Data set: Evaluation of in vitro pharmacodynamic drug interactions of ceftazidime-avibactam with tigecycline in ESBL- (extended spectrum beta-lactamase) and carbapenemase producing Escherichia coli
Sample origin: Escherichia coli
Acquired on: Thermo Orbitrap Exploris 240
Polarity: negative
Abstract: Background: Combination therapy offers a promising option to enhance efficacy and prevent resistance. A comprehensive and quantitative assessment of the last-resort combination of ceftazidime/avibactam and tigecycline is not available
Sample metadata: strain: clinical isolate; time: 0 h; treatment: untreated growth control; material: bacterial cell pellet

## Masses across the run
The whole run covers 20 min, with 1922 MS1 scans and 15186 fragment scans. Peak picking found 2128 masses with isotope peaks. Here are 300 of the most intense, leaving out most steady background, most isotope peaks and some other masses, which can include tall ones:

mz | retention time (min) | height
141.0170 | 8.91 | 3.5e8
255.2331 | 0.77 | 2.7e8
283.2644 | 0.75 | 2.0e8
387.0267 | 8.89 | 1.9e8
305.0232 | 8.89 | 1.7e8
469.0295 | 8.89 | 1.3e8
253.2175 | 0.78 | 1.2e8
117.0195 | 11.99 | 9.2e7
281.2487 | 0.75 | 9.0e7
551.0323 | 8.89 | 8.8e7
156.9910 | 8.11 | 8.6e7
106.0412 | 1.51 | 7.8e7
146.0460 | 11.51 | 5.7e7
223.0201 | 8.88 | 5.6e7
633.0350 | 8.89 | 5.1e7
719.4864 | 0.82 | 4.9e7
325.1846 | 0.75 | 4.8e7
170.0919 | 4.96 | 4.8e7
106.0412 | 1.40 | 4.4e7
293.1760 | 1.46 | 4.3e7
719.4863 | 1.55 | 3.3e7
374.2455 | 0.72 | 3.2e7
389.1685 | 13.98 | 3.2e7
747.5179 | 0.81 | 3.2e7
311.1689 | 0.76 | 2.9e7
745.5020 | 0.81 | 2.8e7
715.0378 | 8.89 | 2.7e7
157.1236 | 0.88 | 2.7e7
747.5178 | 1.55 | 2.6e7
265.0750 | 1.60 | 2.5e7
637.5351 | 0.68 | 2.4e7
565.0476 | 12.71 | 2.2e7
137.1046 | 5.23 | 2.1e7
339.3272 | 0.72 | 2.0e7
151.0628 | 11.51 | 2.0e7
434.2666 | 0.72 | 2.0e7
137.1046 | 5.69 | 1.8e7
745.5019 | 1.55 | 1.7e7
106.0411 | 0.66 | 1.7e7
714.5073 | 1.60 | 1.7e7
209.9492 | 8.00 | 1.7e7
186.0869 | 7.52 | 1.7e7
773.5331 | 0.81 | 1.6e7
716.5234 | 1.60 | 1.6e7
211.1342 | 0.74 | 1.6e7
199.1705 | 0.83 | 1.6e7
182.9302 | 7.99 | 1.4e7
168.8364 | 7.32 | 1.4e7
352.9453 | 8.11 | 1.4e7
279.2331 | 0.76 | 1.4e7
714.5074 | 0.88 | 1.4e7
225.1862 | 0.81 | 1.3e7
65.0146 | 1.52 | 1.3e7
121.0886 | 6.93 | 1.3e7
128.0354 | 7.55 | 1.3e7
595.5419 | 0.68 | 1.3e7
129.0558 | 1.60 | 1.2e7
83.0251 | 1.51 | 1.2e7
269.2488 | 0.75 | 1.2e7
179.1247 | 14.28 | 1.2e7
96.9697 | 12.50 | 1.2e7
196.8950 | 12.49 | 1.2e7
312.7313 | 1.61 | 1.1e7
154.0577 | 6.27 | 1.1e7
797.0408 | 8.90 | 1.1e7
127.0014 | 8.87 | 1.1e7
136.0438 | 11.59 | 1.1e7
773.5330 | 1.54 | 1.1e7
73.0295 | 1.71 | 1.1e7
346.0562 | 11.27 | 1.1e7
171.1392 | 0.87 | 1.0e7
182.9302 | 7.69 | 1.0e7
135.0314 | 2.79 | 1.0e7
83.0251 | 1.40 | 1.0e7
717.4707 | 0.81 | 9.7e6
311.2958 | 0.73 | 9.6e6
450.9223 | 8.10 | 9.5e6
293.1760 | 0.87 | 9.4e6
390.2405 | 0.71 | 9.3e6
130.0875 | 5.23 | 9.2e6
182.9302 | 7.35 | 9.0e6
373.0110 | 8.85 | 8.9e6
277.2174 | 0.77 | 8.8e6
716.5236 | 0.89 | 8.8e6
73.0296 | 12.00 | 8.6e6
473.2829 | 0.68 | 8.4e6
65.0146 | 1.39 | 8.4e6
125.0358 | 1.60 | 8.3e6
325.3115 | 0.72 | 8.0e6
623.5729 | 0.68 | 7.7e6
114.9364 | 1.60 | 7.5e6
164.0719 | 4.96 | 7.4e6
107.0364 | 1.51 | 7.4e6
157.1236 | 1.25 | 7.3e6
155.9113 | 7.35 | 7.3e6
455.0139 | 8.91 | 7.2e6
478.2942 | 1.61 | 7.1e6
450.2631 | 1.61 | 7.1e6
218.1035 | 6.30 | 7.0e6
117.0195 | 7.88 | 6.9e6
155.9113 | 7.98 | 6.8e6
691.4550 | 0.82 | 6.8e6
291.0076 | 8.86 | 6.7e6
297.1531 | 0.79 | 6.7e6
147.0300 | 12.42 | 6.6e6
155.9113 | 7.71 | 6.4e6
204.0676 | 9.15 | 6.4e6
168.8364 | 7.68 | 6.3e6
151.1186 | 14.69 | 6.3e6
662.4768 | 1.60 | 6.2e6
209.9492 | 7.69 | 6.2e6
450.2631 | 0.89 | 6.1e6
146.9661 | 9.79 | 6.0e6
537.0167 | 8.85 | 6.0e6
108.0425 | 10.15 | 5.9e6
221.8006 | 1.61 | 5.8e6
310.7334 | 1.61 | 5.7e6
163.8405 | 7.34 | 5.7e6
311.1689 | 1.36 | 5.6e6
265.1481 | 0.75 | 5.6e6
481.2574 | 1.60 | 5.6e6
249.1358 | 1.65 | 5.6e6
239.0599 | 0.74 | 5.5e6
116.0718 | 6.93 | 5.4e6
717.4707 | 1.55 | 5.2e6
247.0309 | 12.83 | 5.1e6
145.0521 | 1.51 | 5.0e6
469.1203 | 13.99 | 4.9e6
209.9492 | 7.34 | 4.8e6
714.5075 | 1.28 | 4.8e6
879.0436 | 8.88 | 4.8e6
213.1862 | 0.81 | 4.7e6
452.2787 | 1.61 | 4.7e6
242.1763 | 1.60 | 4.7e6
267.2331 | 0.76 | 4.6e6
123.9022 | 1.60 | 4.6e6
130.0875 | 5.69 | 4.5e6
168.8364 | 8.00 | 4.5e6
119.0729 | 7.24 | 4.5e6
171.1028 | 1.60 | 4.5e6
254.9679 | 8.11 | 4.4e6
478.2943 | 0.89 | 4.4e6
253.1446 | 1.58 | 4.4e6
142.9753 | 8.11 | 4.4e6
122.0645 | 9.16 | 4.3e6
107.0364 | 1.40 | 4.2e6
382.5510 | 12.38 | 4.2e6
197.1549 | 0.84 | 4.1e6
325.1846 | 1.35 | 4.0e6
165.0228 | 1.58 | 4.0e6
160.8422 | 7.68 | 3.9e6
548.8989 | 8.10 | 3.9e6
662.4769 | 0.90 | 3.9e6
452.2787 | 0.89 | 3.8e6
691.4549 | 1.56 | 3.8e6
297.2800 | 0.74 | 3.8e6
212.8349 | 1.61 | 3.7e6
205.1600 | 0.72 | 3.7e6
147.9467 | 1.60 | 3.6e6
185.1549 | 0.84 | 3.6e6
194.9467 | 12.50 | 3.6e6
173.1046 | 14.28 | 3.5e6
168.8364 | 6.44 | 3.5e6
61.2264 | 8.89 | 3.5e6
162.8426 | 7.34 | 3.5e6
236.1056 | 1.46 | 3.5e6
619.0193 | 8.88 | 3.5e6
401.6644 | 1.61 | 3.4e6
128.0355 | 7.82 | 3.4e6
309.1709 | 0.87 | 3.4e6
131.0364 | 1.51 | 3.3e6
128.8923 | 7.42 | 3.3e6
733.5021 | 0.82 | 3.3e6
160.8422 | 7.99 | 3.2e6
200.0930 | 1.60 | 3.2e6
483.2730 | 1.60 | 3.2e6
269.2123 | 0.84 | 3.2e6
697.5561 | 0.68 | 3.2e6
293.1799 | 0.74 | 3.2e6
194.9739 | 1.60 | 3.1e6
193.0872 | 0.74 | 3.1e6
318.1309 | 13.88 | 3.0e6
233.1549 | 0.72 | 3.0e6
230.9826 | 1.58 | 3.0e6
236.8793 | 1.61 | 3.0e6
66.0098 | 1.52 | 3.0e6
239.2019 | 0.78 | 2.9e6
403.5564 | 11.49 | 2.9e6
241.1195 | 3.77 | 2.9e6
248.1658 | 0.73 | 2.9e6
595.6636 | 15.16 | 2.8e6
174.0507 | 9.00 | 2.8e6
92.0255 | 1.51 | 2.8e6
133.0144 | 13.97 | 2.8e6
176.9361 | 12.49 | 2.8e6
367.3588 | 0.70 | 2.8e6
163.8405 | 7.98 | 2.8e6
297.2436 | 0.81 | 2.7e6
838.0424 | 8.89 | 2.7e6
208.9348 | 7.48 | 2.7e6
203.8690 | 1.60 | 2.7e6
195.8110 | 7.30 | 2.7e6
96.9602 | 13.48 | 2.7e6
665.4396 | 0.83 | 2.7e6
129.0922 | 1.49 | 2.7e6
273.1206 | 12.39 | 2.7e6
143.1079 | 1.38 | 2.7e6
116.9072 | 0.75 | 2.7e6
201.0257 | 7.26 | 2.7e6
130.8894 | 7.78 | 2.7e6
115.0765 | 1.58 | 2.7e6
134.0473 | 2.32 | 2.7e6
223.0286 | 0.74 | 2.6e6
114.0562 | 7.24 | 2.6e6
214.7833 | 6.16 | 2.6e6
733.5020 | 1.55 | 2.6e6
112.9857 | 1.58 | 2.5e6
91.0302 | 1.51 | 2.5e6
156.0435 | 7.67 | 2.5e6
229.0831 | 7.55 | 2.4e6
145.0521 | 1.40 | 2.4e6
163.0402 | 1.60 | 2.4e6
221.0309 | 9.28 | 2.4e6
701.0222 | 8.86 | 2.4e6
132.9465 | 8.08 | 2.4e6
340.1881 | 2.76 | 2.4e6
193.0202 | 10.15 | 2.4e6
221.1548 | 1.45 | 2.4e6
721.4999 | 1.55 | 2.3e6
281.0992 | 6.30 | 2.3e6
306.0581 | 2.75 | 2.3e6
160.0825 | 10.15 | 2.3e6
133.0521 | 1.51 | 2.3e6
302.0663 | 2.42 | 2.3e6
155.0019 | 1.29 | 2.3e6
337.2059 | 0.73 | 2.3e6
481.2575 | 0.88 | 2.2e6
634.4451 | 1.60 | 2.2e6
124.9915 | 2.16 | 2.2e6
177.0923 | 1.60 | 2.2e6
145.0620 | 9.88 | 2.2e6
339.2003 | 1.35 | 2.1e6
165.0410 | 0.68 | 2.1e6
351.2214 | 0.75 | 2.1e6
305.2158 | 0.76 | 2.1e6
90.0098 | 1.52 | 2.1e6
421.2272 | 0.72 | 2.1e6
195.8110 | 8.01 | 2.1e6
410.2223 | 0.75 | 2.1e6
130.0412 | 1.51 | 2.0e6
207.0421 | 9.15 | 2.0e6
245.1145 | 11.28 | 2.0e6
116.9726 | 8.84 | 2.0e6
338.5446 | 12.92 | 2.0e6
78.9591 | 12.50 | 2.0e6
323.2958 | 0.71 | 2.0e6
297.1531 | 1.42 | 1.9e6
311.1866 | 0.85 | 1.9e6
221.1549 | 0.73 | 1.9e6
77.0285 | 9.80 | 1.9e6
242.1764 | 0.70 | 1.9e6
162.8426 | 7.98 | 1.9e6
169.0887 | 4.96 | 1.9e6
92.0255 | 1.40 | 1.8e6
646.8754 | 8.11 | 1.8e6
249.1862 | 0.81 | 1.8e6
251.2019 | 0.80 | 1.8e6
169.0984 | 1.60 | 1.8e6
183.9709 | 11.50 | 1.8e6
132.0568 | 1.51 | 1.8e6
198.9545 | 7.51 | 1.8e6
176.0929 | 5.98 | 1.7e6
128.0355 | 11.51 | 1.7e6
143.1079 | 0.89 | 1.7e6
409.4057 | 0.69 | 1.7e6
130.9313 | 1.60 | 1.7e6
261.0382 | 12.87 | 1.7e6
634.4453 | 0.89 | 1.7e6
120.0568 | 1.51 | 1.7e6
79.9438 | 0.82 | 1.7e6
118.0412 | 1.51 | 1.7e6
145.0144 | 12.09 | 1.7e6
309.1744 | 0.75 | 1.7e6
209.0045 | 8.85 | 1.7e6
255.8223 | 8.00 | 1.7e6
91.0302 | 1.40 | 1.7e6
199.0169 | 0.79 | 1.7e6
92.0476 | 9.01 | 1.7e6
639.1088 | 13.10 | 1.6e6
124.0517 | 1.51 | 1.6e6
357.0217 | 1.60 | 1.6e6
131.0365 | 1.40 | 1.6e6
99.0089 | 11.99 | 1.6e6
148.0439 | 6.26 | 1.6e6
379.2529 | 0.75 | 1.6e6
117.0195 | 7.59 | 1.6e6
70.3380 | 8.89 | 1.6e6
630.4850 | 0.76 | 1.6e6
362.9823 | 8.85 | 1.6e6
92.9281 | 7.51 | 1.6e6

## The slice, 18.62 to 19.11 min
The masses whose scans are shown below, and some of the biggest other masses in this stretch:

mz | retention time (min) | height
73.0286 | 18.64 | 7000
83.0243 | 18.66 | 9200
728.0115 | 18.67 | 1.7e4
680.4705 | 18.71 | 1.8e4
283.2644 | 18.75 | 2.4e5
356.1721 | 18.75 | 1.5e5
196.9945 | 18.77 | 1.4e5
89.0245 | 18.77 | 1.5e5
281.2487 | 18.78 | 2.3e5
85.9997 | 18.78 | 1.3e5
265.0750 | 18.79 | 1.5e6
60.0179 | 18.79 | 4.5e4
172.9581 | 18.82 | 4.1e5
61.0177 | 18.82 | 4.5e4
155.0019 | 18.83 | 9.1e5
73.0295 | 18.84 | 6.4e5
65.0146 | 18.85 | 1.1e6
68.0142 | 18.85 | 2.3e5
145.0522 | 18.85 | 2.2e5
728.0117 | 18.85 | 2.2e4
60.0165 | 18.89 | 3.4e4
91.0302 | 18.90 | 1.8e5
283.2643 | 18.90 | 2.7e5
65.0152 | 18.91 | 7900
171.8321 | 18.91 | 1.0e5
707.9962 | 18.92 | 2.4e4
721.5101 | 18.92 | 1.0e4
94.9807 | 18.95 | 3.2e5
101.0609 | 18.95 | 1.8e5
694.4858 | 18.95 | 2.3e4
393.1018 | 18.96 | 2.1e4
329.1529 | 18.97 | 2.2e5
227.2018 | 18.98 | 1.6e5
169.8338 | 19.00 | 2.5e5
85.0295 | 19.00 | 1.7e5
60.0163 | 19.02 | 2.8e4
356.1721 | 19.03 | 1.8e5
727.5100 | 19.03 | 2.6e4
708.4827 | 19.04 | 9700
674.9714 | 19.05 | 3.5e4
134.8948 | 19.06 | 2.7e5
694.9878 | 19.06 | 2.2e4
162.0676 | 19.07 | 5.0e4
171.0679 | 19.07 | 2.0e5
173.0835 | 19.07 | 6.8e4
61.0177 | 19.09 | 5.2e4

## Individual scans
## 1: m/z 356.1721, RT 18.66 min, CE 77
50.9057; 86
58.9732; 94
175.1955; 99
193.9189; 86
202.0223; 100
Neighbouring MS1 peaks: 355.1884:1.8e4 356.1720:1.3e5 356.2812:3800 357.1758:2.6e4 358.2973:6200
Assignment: Best ion formula, uncertain: C17H26NO7-. This scan alone may not settle the call. Much of the strong signal is not assigned to this ion.

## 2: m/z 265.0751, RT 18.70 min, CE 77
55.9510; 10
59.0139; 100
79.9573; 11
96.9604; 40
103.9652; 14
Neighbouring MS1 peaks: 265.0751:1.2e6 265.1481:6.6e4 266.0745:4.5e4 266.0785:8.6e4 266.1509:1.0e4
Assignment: C10H17O6S-; most likely C10H18O6S as [M-H]-. No structure assigned. This scan alone may not settle the call. Confidence 0.76.
Annotated peaks:
  59.0139 = C2H3O2-
  96.9604 = HO4S-

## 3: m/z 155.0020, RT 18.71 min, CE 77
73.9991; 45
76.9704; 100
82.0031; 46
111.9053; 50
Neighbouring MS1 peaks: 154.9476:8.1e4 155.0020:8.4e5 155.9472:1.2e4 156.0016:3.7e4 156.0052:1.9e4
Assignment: Best ion formula, uncertain: C3H7O5S-. This scan alone may not settle the call.

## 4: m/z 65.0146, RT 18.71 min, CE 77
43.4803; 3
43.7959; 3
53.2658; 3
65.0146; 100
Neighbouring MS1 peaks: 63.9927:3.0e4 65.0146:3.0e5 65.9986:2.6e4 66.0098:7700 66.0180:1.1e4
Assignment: Composition C3HN2-; not identified further. This scan alone may not settle the call.

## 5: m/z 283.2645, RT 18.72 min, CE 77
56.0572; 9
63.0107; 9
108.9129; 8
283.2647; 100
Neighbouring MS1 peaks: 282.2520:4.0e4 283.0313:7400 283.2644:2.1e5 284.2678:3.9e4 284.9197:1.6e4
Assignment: Composition C18H35O2-; not identified further.

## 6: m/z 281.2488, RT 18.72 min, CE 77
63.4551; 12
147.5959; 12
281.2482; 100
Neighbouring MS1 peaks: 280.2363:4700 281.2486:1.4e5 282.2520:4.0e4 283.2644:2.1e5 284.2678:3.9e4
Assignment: Composition C18H33O2-; not identified further. This scan alone may not settle the call.

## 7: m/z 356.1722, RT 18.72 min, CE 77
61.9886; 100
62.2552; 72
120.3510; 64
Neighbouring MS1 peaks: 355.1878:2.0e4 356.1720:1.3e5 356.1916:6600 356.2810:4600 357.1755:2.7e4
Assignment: Best ion formula, uncertain: C17H26NO7-. This scan alone may not settle the call. Much of the strong signal is not assigned to this ion.

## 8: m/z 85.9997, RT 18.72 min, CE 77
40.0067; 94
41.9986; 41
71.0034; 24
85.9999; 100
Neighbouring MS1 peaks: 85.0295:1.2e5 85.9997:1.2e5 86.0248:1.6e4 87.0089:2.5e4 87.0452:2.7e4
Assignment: Composition CN3O2-; not identified further.

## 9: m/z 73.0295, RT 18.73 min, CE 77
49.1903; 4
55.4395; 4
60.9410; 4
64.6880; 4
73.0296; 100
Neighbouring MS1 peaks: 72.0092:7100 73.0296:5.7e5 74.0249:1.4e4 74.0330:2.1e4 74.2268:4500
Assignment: Composition C3H5O2-; not identified further. This scan alone may not settle the call.

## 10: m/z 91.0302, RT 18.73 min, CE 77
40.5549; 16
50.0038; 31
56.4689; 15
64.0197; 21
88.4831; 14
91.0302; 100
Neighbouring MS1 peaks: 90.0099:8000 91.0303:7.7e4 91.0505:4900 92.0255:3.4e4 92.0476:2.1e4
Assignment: C5H3N2-; most likely C5H4N2 as [M-H]-. No structure assigned. Confidence 0.98.
Annotated peaks:
  50.0038 = C3N- (loss of C2H3N)
  64.0197 = C4H2N- (loss of HCN)
  91.0302 = C5H3N2- precursor
Possible structures for C5H4N2 [M-H]- (probability):
  Pyrrole-2-carbonitrile, N#Cc1ccc[nH]1, p=22%
  1H-pyrrole-3-carbonitrile, N#Cc1cc[nH]c1, p=7%
  pent-2-enedinitrile, N#CC=CCC#N, p=3%
  none of these, p=68%

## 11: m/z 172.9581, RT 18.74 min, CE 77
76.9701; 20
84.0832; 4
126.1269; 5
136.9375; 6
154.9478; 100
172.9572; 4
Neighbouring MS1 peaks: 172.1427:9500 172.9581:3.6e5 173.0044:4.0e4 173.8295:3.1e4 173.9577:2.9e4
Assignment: Best ion formula, uncertain: C2H5O5S2-. This scan alone may not settle the call. Confidence 0.87.
Annotated peaks:
  76.9701 = CHO2S- (loss of CH4O3S)
  136.9375 = C2HO3S2- (loss of 2 H2O)
  154.9478 = C2H3O4S2- (loss of H2O)
  172.9572 = C2H5O5S2- precursor

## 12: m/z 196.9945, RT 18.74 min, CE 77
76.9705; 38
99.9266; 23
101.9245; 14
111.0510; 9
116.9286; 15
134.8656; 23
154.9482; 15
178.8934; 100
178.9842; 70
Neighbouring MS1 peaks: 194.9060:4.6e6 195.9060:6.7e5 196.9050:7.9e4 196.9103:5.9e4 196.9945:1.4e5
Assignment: Likely inorganic or metal-containing ion. Confidence 0.80. The spectrum may be mixed.

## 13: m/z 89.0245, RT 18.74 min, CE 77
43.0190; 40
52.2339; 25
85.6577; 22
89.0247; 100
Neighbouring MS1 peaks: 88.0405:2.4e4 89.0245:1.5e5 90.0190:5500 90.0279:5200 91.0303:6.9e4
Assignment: Composition C3H5O3-; not identified further. This scan alone may not settle the call.

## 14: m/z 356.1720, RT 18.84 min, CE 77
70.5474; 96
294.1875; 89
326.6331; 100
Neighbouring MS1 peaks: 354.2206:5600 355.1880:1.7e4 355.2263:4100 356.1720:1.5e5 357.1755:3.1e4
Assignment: Best ion formula, uncertain: C17H26NO7-. This scan alone may not settle the call. Much of the strong signal is not assigned to this ion.

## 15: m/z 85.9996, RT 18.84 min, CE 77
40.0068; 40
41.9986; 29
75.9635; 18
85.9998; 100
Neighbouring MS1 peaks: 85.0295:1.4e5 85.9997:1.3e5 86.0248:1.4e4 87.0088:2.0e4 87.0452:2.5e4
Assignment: Composition CN3O2-; not identified further.

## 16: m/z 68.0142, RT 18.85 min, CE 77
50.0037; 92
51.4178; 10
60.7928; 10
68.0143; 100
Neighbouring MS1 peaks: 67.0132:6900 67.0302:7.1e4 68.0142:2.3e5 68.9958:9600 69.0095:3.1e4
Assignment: C3H2NO-; most likely C3H3NO as [M-H]-. No structure assigned. This scan alone may not settle the call. Confidence 0.85.
Annotated peaks:
  50.0037 = C3N- (loss of H2O)
  68.0143 = C3H2NO- precursor

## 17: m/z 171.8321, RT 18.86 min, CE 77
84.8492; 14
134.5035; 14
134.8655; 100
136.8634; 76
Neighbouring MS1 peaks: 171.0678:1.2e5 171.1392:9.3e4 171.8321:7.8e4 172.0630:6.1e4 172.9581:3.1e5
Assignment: Likely inorganic or metal-containing ion. This scan alone may not settle the call. Confidence 0.78. The spectrum may be mixed.

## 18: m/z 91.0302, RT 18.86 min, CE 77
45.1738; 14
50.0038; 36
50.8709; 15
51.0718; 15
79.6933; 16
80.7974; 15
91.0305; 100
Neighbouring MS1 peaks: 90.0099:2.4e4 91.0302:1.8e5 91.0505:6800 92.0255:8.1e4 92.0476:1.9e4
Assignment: Composition C5H3N2-; not identified further. This scan alone may not settle the call.

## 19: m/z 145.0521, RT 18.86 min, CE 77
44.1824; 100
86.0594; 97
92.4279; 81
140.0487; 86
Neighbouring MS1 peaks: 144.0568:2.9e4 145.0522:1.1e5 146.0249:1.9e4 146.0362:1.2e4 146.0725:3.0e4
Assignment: Composition C7H5N4-; not identified further. This scan alone may not settle the call. Much of the strong signal is not assigned to this ion.

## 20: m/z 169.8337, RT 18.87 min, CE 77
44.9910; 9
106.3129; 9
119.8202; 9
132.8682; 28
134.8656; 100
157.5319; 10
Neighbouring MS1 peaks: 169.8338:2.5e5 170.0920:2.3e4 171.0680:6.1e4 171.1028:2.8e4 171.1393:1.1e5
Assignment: Likely inorganic or metal-containing ion. This scan alone may not settle the call. Confidence 0.78.

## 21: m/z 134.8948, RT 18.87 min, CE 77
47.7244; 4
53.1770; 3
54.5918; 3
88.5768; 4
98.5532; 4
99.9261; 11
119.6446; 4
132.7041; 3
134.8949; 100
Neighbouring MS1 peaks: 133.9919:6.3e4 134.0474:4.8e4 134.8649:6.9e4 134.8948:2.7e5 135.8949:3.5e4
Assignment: Likely inorganic or metal-containing ion. This scan alone may not settle the call. Confidence 0.78.

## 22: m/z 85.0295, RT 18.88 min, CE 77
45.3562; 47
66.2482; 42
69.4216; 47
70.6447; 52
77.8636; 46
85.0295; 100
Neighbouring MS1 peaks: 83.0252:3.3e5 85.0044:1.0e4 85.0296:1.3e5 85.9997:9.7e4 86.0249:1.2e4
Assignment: Best ion formula, uncertain: C4H5O2-. This scan alone may not settle the call. Much of the strong signal is not assigned to this ion.

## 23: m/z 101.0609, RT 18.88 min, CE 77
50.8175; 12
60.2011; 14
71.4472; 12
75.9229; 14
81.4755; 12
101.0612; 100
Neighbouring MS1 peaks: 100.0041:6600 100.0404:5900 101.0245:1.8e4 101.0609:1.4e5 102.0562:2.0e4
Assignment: Composition C5H9O2-; not identified further. This scan alone may not settle the call.

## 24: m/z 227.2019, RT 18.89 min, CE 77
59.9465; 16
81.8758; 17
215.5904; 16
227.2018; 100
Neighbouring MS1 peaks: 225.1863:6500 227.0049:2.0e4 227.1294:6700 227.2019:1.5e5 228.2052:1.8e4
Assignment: Composition C14H27O2-; not identified further. This scan alone may not settle the call.

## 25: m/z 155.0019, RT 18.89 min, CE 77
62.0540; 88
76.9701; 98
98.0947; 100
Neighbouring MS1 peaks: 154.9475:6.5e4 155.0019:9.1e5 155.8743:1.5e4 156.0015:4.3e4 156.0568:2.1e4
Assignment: Best ion formula, uncertain: C3H7O5S-. This scan alone may not settle the call.

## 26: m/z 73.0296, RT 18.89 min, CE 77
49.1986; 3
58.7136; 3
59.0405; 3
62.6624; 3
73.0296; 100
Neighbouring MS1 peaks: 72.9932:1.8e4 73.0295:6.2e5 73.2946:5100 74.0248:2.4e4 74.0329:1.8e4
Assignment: Composition C3H5O2-; not identified further. This scan alone may not settle the call.

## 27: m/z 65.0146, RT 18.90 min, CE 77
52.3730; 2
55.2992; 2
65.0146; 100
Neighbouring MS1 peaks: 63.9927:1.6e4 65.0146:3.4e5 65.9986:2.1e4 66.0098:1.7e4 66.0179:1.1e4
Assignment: Composition C3HN2-; not identified further. This scan alone may not settle the call.

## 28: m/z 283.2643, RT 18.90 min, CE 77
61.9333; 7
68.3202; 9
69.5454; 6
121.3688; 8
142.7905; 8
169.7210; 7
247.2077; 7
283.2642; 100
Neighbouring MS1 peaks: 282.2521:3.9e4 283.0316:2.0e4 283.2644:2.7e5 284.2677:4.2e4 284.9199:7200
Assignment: Composition C18H35O2-; not identified further. This scan alone may not settle the call.

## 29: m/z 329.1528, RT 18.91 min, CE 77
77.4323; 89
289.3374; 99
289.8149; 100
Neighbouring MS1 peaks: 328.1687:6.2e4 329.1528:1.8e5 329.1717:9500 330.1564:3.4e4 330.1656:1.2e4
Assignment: Best ion formula, uncertain: C17H26ClO4-. This scan alone may not settle the call. Much of the strong signal is not assigned to this ion.

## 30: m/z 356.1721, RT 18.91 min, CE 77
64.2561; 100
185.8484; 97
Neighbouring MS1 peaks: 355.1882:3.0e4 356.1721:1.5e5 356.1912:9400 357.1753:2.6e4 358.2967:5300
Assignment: Best ion formula, uncertain: C17H26NO7-. This scan alone may not settle the call. Much of the strong signal is not assigned to this ion.

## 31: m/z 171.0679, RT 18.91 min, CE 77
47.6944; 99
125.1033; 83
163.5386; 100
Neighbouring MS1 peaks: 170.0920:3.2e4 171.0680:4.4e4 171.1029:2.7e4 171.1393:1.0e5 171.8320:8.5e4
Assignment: Best ion formula, uncertain: C9H7N4-. This scan alone may not settle the call. The spectrum may be mixed.

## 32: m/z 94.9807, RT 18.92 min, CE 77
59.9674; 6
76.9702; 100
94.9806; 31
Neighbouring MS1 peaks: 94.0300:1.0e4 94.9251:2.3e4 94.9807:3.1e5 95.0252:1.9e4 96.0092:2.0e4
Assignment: CH3O3S-; most likely CH4O3S as [M-H]-. No structure assigned. This scan alone may not settle the call. Confidence 0.78.
Annotated peaks:
  76.9702 = CHO2S- (loss of H2O)
  94.9806 = CH3O3S- precursor
Possible structures for CH4O3S [M-H]- (probability):
  Methanesulfonic acid, CS(=O)(=O)O, p=29%
  C=S(=O)(O)O, p=5%
  hydroxymethanesulfinic acid, O=S(O)CO, p=3%
  none of these, p=63%

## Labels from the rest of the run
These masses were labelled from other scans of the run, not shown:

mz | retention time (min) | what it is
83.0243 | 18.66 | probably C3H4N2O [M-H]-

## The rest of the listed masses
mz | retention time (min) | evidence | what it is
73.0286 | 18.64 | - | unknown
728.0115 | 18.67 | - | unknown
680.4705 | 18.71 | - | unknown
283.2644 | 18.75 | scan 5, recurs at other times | probably C18H35O2- (perhaps background, or a peak's tail)
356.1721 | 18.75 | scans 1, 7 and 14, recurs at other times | tentatively C17H26NO7- (the spectrum may be mixed) (perhaps background, or a peak's tail)
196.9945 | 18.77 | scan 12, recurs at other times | probably an inorganic or metal-containing ion (perhaps background, or a peak's tail)
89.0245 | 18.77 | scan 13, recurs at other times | probably C3H5O3- (perhaps background, or a peak's tail)
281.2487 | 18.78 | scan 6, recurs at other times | probably C18H33O2- (perhaps background, or a peak's tail)
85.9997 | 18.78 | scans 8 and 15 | probably CN3O2-
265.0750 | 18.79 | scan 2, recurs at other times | probably C10H18O6S [M-H]- (perhaps background, or a peak's tail)
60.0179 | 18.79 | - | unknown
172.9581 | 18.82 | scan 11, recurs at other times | tentatively C2H5O5S2- (perhaps background, or a peak's tail)
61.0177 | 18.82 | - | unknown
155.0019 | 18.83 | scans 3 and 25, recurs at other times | tentatively C3H7O5S- (perhaps background, or a peak's tail)
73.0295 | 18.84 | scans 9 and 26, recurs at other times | probably C3H5O2- (perhaps background, or a peak's tail)
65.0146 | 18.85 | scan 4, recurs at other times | probably C3HN2- (perhaps background, or a peak's tail)
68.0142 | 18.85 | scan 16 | probably C3H3NO [M-H]-
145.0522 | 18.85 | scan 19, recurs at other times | probably C7H5N4- (the spectrum may be mixed) (perhaps background, or a peak's tail)
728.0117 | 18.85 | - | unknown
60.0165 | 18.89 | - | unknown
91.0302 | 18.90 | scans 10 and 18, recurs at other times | probably C5H4N2 [M-H]- (perhaps background, or a peak's tail)
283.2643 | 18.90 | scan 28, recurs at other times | probably C18H35O2- (perhaps background, or a peak's tail)
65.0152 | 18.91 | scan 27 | probably C3HN2-
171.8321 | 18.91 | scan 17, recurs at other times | probably an inorganic or metal-containing ion (perhaps background, or a peak's tail)
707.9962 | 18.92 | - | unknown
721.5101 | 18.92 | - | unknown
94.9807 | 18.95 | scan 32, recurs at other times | probably CH4O3S [M-H]- (perhaps background, or a peak's tail)
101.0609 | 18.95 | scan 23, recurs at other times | probably C5H9O2- (perhaps background, or a peak's tail)
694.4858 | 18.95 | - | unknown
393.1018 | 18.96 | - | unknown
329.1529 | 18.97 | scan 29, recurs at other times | tentatively C17H26ClO4- (the spectrum may be mixed) (perhaps background, or a peak's tail)
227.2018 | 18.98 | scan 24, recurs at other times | probably C14H27O2- (perhaps background, or a peak's tail)
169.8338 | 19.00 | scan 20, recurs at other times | probably an inorganic or metal-containing ion (perhaps background, or a peak's tail)
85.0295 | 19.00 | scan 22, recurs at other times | tentatively C4H5O2- (the spectrum may be mixed) (perhaps background, or a peak's tail)
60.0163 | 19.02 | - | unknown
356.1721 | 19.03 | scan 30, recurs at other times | tentatively C17H26NO7- (the spectrum may be mixed) (perhaps background, or a peak's tail)
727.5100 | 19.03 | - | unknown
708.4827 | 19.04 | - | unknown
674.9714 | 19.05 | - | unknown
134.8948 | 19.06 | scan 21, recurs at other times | probably an inorganic or metal-containing ion (perhaps background, or a peak's tail)
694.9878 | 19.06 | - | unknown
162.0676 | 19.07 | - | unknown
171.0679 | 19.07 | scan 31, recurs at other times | tentatively C9H7N4- (the spectrum may be mixed) (perhaps background, or a peak's tail)
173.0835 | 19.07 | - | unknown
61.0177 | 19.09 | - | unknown